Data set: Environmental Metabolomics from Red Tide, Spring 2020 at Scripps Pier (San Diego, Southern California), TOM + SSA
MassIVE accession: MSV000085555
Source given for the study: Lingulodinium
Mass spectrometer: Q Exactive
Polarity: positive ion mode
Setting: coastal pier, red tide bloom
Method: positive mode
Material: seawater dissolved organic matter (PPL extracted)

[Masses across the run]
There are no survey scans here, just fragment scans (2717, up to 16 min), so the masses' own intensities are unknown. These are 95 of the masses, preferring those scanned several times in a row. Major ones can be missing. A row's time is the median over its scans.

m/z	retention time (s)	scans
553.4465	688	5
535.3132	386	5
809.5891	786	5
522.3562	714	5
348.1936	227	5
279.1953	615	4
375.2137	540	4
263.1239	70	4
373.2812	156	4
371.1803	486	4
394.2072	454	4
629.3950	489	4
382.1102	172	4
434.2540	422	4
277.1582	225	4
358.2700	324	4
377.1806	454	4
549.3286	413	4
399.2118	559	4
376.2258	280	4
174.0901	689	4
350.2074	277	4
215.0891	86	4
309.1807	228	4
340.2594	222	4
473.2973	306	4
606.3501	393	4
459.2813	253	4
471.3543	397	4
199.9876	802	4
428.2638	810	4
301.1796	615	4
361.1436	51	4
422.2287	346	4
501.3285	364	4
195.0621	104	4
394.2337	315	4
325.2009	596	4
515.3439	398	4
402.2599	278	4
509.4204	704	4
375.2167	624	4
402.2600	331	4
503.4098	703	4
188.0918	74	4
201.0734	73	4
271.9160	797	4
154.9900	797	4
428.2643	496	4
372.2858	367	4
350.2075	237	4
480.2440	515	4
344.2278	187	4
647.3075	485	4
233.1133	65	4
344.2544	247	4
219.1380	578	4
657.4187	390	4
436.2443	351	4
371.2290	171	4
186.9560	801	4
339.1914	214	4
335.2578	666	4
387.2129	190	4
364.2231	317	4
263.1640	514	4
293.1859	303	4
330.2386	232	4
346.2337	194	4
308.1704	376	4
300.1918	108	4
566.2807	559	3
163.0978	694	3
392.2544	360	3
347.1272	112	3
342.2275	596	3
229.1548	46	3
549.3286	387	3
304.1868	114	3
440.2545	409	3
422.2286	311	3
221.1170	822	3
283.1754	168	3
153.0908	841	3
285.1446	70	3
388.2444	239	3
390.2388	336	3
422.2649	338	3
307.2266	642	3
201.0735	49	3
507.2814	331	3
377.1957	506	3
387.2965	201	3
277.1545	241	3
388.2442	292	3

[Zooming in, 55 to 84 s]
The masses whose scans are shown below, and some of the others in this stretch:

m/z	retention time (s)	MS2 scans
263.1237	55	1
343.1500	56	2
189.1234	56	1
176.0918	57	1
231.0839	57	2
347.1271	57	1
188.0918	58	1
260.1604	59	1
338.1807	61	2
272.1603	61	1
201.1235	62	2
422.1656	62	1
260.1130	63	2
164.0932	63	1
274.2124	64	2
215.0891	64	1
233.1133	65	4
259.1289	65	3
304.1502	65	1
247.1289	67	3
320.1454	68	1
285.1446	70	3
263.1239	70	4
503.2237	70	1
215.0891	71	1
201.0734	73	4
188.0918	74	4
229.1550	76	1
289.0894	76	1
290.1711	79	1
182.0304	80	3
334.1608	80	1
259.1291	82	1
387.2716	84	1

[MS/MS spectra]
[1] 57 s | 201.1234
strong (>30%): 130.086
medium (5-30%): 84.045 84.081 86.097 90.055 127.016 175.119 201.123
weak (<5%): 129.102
Likely formula C9H16N2O3 ([M+H]+, ion C9H17N2O3+). Class: Carboxylic acids and derivatives.
Peak formulas, by exact mass: 201.123: C9H17N2O3+ precursor; 130.086: C6H12NO2+ loss of C3H5NO; 129.102: C6H13N2O+ loss of C3H4O2; 90.055: C3H8NO2+; 86.097: C5H12N+; 84.081: C5H10N+; 84.045: C4H6NO+

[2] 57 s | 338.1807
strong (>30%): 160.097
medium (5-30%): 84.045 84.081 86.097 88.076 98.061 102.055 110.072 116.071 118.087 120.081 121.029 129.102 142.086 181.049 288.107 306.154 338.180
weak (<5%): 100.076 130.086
Likely formula C14H27NO8 ([M+H]+, ion C14H28NO8+).
Peak formulas, by exact mass: 338.180: C14H28NO8+ precursor; 306.154: C13H24NO7+ loss of CH4O; 181.049: C9H9O4+; 160.097: C7H14NO3+; 142.086: C7H12NO2+; 130.086: C6H12NO2+; 121.029: C7H5O2+; 118.087: C5H12NO2+; 116.071: C5H10NO2+; 102.055: C4H8NO2+; 100.076: C5H10NO+; 98.061: C5H8NO+; 88.076: C4H10NO+; 86.097: C5H12N+; 84.081: C5H10N+; 84.045: C4H6NO+

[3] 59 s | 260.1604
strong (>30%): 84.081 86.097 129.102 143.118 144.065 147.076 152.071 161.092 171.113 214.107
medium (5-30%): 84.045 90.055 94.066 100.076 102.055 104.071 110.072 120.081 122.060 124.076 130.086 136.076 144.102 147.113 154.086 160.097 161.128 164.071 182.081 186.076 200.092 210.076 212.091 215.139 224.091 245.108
Best ion formula, uncertain: C11H22N3O4+.
Peak formulas, by exact mass: 215.139: C10H19N2O3+ loss of CH3NO; 214.107: C10H16NO4+ loss of CH6N2; 200.092: C9H14NO4+ loss of C2H8N2; 186.076: C8H12NO4+ loss of C3H10N2; 182.081: C9H12NO3+; 171.113: C8H15N2O2+ loss of C3H7NO2; 164.071: C9H10NO2+; 161.128: C7H17N2O2+ loss of C4H5NO2; 161.092: C6H13N2O3+ loss of C5H9NO; 160.097: C7H14NO3+; 154.086: C8H12NO2+; 152.071: C8H10NO2+; 147.113: C6H15N2O2+; 147.076: C5H11N2O3+; 144.102: C7H14NO2+; 144.065: C6H10NO3+; 143.118: C7H15N2O+; 136.076: C8H10NO+; 130.086: C6H12NO2+; 129.102: C6H13N2O+; 124.076: C7H10NO+; 122.060: C7H8NO+; 110.072: C5H8N3+; 104.071: C4H10NO2+; 102.055: C4H8NO2+; 100.076: C5H10NO+; 94.066: C6H8N+; 90.055: C3H8NO2+; 86.097: C5H12N+; 84.081: C5H10N+; 84.045: C4H6NO+
Ranked candidates for C11H21N3O4 [M+H]+: Gly-Leu-Ala, CC(C)CC(NC(=O)CN)C(=O)NC(C)C(=O)O 0.20; Gly-Ile-Ala, CCC(C)C(NC(=O)CN)C(=O)NC(C)C(=O)O 0.12; none of these 0.68

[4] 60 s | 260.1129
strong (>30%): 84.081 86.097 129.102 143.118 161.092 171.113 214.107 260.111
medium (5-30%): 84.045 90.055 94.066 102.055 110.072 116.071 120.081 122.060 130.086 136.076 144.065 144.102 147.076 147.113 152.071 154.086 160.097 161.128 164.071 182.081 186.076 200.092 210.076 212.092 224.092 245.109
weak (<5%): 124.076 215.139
Mass differences fit 2 H2O to 224.092, CH2O2 to 214.107, C2H4O2 to 200.092, C6H8O6 to 84.081. Small ions: 160.097 C7H14NO3+, 154.086 C8H12NO2+, 152.071 C8H10NO2+, 144.102 C7H14NO2+, 144.065 C6H10NO3+, 136.076 C8H10NO+, 130.086 C6H12NO2+, 129.102 C6H13N2O+, 124.076 C7H10NO+, 122.060 C7H8NO+, 116.071 C5H10NO2+, 110.072 C5H8N3+, 102.055 C4H8NO2+, 94.066 C6H8N+, 90.055 C3H8NO2+, 86.097 C5H12N+, 84.081 C5H10N+, 84.045 C4H6NO+. Formula: undetermined. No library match.

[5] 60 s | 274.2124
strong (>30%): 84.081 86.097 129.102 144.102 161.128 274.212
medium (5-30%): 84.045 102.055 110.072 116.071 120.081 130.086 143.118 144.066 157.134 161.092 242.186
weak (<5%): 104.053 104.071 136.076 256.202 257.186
Level 3: related to the [M+H]+ ion of Lysyl-Isoleucine, CCC(C)C(NC(=O)C(N)CCCCN)C(=O)O, with +CH2 (+14.0157 Da). Formula C13H27N3O3, [M+H]+. Most simply one more CH2 (methylated form or homolog), position undetermined. Treat the relationship as a lead only.
Peak formulas, by exact mass: 274.212: C13H28N3O3+ precursor; 257.186: C13H25N2O3+ loss of NH3; 256.202: C13H26N3O2+ loss of H2O; 242.186: C12H24N3O2+ loss of CH4O; 161.128: C7H17N2O2+; 161.092: C6H13N2O3+; 157.134: C8H17N2O+; 144.102: C7H14NO2+; 144.066: C6H10NO3+; 143.118: C7H15N2O+; 130.086: C6H12NO2+; 129.102: C6H13N2O+; 116.071: C5H10NO2+; 102.055: C4H8NO2+; 86.097: C5H12N+; 84.081: C5H10N+; 84.045: C4H6NO+

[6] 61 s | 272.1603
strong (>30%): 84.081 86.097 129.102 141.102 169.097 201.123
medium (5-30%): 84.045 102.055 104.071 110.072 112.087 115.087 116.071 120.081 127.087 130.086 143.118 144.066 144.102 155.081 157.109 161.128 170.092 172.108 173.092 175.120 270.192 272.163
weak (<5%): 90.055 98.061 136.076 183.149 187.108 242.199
Likely formula C12H21N3O4 ([M+H]+, ion C12H22N3O4+).
Peak formulas, by exact mass: 272.163: C12H22N3O4+ precursor; 201.123: C9H17N2O3+ loss of C3H5NO; 187.108: C8H15N2O3+ loss of C4H7NO; 183.149: C10H19N2O+ loss of C2H3NO3; 173.092: C7H13N2O3+ loss of C5H9NO; 172.108: C7H14N3O2+; 170.092: C7H12N3O2+; 169.097: C8H13N2O2+; 161.128: C7H17N2O2+; 155.081: C7H11N2O2+; 144.102: C7H14NO2+; 144.066: C6H10NO3+; 143.118: C7H15N2O+; 141.102: C7H13N2O+; 136.076: C8H10NO+; 130.086: C6H12NO2+; 129.102: C6H13N2O+; 127.087: C6H11N2O+; 116.071: C5H10NO2+; 115.087: C5H11N2O+; 112.087: C5H10N3+; 110.072: C5H8N3+; 104.071: C4H10NO2+; 102.055: C4H8NO2+; 98.061: C5H8NO+; 90.055: C3H8NO2+; 86.097: C5H12N+; 84.081: C5H10N+; 84.045: C4H6NO+

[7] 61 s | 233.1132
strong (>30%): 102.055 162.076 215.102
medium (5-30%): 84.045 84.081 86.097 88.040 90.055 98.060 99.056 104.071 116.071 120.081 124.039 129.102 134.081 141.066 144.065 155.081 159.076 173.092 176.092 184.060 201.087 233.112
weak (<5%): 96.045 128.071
Likely formula C9H16N2O5 ([M+H]+, ion C9H17N2O5+). Class: Carboxylic acids and derivatives.
Peak formulas, by exact mass: 233.112: C9H17N2O5+ precursor; 215.102: C9H15N2O4+ loss of H2O; 201.087: C8H13N2O4+ loss of CH4O; 184.060: C8H10NO4+; 176.092: C7H14NO4+ loss of C2H3NO; 173.092: C7H13N2O3+ loss of C2H4O2; 162.076: C6H12NO4+ loss of C3H5NO; 159.076: C6H11N2O3+ loss of C3H6O2; 155.081: C7H11N2O2+ loss of C2H6O3; 144.065: C6H10NO3+ loss of C3H7NO2; 141.066: C6H9N2O2+ loss of C3H8O3; 134.081: C5H12NO3+ loss of C4H5NO2; 129.102: C6H13N2O+; 128.071: C6H10NO2+; 124.039: C6H6NO2+; 116.071: C5H10NO2+; 104.071: C4H10NO2+; 102.055: C4H8NO2+; 99.056: C4H7N2O+; 98.060: C5H8NO+; 96.045: C5H6NO+; 90.055: C3H8NO2+; 88.040: C3H6NO2+; 86.097: C5H12N+; 84.081: C5H10N+; 84.045: C4H6NO+

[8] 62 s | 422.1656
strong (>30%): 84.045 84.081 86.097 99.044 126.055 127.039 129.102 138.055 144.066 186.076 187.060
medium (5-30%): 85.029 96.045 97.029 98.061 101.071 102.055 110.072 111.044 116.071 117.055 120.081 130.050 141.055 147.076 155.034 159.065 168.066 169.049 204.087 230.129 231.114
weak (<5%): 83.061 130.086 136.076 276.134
The ion is C17H28NO11+. Class: Organooxygen compounds.
Peak formulas, by exact mass: 204.087: C8H14NO5+; 187.060: C8H11O5+; 186.076: C8H12NO4+; 169.049: C8H9O4+; 168.066: C8H10NO3+; 159.065: C7H11O4+; 155.034: C7H7O4+; 144.066: C6H10NO3+; 141.055: C7H9O3+; 138.055: C7H8NO2+; 136.076: C8H10NO+; 130.086: C6H12NO2+; 130.050: C5H8NO3+; 127.039: C6H7O3+; 126.055: C6H8NO2+; 117.055: C5H9O3+; 116.071: C5H10NO2+; 111.044: C6H7O2+; 102.055: C4H8NO2+; 99.044: C5H7O2+; 98.061: C5H8NO+; 97.029: C5H5O2+; 96.045: C5H6NO+; 86.097: C5H12N+; 85.029: C4H5O2+; 84.081: C5H10N+; 84.045: C4H6NO+

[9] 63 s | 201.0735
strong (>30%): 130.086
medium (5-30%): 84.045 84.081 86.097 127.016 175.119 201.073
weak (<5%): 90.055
Small ions: 84.045 C4H6NO+. Formula: undetermined. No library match.

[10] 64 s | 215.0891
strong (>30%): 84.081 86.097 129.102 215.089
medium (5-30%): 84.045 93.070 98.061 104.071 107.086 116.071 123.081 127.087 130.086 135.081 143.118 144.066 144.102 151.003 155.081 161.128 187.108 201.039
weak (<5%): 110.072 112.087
Small ions: 155.081 C7H11N2O2+, 144.066 C6H10NO3+, 112.087 C5H10N3+, 104.071 C4H10NO2+, 98.061 C5H8NO+, 84.081 C5H10N+, 84.045 C4H6NO+. Formula: undetermined. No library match.

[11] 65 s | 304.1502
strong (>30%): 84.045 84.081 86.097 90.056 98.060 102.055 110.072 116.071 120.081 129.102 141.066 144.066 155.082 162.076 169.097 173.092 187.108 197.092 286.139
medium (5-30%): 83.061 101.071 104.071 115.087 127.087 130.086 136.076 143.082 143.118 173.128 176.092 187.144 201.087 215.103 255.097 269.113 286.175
The ion is C12H22N3O6+.
Peak formulas, by exact mass: 286.139: C12H20N3O5+ loss of H2O; 269.113: C12H17N2O5+ loss of H2O + NH3; 255.097: C11H15N2O5+; 215.103: C9H15N2O4+ loss of C3H7NO2; 201.087: C8H13N2O4+; 197.092: C9H13N2O3+; 187.144: C9H19N2O2+; 187.108: C8H15N2O3+; 176.092: C7H14NO4+; 173.128: C8H17N2O2+; 173.092: C7H13N2O3+; 169.097: C8H13N2O2+; 162.076: C6H12NO4+; 155.082: C7H11N2O2+; 144.066: C6H10NO3+; 143.118: C7H15N2O+; 143.082: C6H11N2O2+; 141.066: C6H9N2O2+; 136.076: C8H10NO+; 130.086: C6H12NO2+; 129.102: C6H13N2O+; 127.087: C6H11N2O+; 116.071: C5H10NO2+; 115.087: C5H11N2O+; 110.072: C5H8N3+; 104.071: C4H10NO2+; 102.055: C4H8NO2+; 101.071: C4H9N2O+; 98.060: C5H8NO+; 90.056: C3H8NO2+; 86.097: C5H12N+; 84.081: C5H10N+; 84.045: C4H6NO+; 83.061: C4H7N2+

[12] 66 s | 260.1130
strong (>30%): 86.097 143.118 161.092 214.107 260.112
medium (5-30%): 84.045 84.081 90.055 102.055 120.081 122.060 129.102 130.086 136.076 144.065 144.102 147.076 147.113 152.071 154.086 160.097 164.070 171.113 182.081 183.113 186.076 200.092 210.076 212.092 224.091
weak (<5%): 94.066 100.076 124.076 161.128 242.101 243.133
Best ion formula, uncertain: C11H18NO6+.
Peak formulas, by exact mass: 260.112: C11H18NO6+ precursor; 224.091: C11H14NO4+ loss of 2 H2O; 214.107: C10H16NO4+ loss of CH2O2; 212.092: C10H14NO4+ loss of CH4O2; 210.076: C10H12NO4+; 200.092: C9H14NO4+ loss of C2H4O2; 186.076: C8H12NO4+ loss of C3H6O2; 182.081: C9H12NO3+ loss of C2H6O3; 164.070: C9H10NO2+; 160.097: C7H14NO3+; 154.086: C8H12NO2+; 152.071: C8H10NO2+; 144.102: C7H14NO2+; 144.065: C6H10NO3+; 136.076: C8H10NO+; 130.086: C6H12NO2+; 124.076: C7H10NO+; 122.060: C7H8NO+; 102.055: C4H8NO2+; 100.076: C5H10NO+; 94.066: C6H8N+; 90.055: C3H8NO2+; 86.097: C5H12N+; 84.081: C5H10N+; 84.045: C4H6NO+

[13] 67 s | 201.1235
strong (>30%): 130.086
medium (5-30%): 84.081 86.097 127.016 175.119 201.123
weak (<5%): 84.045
Likely formula C9H16N2O3 ([M+H]+, ion C9H17N2O3+).
Peak formulas, by exact mass: 201.123: C9H17N2O3+ precursor; 130.086: C6H12NO2+ loss of C3H5NO; 86.097: C5H12N+; 84.081: C5H10N+; 84.045: C4H6NO+

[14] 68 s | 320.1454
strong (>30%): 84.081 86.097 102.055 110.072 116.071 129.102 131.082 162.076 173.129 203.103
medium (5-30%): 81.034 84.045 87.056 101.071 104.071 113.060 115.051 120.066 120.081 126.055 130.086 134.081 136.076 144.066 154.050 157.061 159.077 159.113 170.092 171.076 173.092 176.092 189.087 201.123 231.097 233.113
Likely formula C12H21N3O7 ([M+H]+, ion C12H22N3O7+).
Peak formulas, by exact mass: 233.113: C9H17N2O5+ loss of C3H5NO2; 231.097: C9H15N2O5+ loss of C3H7NO2; 203.103: C8H15N2O4+; 201.123: C9H17N2O3+; 189.087: C7H13N2O4+; 176.092: C7H14NO4+; 173.129: C8H17N2O2+; 173.092: C7H13N2O3+; 171.076: C7H11N2O3+; 170.092: C7H12N3O2+; 162.076: C6H12NO4+; 159.113: C7H15N2O2+; 159.077: C6H11N2O3+; 157.061: C6H9N2O3+; 154.050: C7H8NO3+; 144.066: C6H10NO3+; 136.076: C8H10NO+; 134.081: C5H12NO3+; 131.082: C5H11N2O2+; 130.086: C6H12NO2+; 129.102: C6H13N2O+; 126.055: C6H8NO2+; 116.071: C5H10NO2+; 115.051: C4H7N2O2+; 113.060: C6H9O2+; 110.072: C5H8N3+; 104.071: C4H10NO2+; 102.055: C4H8NO2+; 101.071: C4H9N2O+; 87.056: C3H7N2O+; 86.097: C5H12N+; 84.081: C5H10N+; 84.045: C4H6NO+; 81.034: C5H5O+
Ranked candidates for C12H21N3O7 [M+H]+: NCCCCC(NC(=O)NC(CCC(=O)O)C(=O)O)C(=O)O 0.14; none of these 0.86

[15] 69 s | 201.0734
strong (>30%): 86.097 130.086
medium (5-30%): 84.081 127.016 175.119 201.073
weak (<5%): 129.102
Formula: undetermined. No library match.

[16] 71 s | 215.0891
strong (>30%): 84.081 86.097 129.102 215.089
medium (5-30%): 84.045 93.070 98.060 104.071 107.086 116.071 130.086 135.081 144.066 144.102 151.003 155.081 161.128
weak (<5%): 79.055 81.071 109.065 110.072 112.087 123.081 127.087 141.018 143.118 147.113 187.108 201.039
Small ions: 144.066 C6H10NO3+, 104.071 C4H10NO2+, 98.060 C5H8NO+, 84.081 C5H10N+, 84.045 C4H6NO+. Formula: undetermined. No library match.

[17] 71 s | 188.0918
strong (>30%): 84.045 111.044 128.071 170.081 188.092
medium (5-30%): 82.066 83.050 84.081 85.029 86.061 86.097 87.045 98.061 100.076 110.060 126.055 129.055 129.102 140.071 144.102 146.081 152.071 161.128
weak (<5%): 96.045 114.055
The ion is C8H14NO4+.
Peak formulas, by exact mass: 188.092: C8H14NO4+ precursor; 170.081: C8H12NO3+ loss of H2O; 152.071: C8H10NO2+ loss of 2 H2O; 146.081: C6H12NO3+ loss of C2H2O; 144.102: C7H14NO2+ loss of CO2; 140.071: C7H10NO2+ loss of CH4O2; 129.055: C6H9O3+ loss of C2H5NO; 128.071: C6H10NO2+ loss of C2H4O2; 126.055: C6H8NO2+ loss of C2H6O2; 114.055: C5H8NO2+ loss of C3H6O2; 111.044: C6H7O2+ loss of C2H7NO2; 110.060: C6H8NO+ loss of C2H6O3; 100.076: C5H10NO+ loss of C3H4O3; 98.061: C5H8NO+ loss of C3H6O3; 96.045: C5H6NO+ loss of C3H8O3; 87.045: C4H7O2+; 86.097: C5H12N+; 86.061: C4H8NO+; 85.029: C4H5O2+; 84.081: C5H10N+; 84.045: C4H6NO+; 83.050: C5H7O+; 82.066: C5H8N+

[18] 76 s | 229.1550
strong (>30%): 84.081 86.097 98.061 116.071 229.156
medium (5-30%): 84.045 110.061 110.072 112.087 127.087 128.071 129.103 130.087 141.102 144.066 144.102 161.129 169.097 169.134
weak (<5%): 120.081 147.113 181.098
Likely formula C11H20N2O3 ([M+H]+, ion C11H21N2O3+). Class: Carboxylic acids and derivatives.
Peak formulas, by exact mass: 229.156: C11H21N2O3+ precursor; 181.098: C9H13N2O2+; 169.134: C9H17N2O+ loss of C2H4O2; 169.097: C8H13N2O2+ loss of C3H8O; 161.129: C7H17N2O2+ loss of C4H4O; 147.113: C6H15N2O2+ loss of C5H6O; 144.102: C7H14NO2+ loss of C4H7NO; 144.066: C6H10NO3+ loss of C5H11N; 141.102: C7H13N2O+ loss of C4H8O2; 130.087: C6H12NO2+ loss of C5H9NO; 129.103: C6H13N2O+; 128.071: C6H10NO2+; 127.087: C6H11N2O+; 116.071: C5H10NO2+; 110.061: C6H8NO+; 98.061: C5H8NO+; 86.097: C5H12N+; 84.081: C5H10N+; 84.045: C4H6NO+

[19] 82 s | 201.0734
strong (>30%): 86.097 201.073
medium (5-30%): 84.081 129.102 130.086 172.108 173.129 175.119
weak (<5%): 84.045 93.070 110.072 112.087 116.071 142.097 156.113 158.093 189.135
Formula: undetermined. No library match.

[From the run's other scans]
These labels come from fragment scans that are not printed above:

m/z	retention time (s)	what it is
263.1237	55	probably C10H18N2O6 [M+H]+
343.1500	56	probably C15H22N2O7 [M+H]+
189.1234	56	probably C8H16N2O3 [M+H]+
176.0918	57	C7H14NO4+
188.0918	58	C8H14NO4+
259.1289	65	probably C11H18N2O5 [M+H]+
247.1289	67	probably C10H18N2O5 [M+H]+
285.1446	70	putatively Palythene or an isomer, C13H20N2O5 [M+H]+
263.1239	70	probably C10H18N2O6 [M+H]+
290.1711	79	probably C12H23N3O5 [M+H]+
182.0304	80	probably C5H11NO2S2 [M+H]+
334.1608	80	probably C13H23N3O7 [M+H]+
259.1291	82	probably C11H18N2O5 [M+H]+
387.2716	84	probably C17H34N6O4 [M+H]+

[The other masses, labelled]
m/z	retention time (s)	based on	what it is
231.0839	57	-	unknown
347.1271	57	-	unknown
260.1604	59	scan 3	tentatively C11H22N3O4+
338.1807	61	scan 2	probably C14H27NO8 [M+H]+
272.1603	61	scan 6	probably C12H21N3O4 [M+H]+
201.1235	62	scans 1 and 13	probably C9H16N2O3 [M+H]+
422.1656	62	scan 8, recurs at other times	C17H28NO11+ (perhaps background, or a peak's tail)
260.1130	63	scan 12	tentatively C11H18NO6+
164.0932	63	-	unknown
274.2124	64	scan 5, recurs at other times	probably C13H27N3O3 [M+H]+ (perhaps background, or a peak's tail)
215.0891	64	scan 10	unknown
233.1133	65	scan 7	probably C9H16N2O5 [M+H]+
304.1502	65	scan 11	C12H22N3O6+
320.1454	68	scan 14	probably C12H21N3O7 [M+H]+
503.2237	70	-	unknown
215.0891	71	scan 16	unknown
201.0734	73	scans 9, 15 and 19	unknown
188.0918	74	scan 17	C8H14NO4+
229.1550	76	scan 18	probably C11H20N2O3 [M+H]+
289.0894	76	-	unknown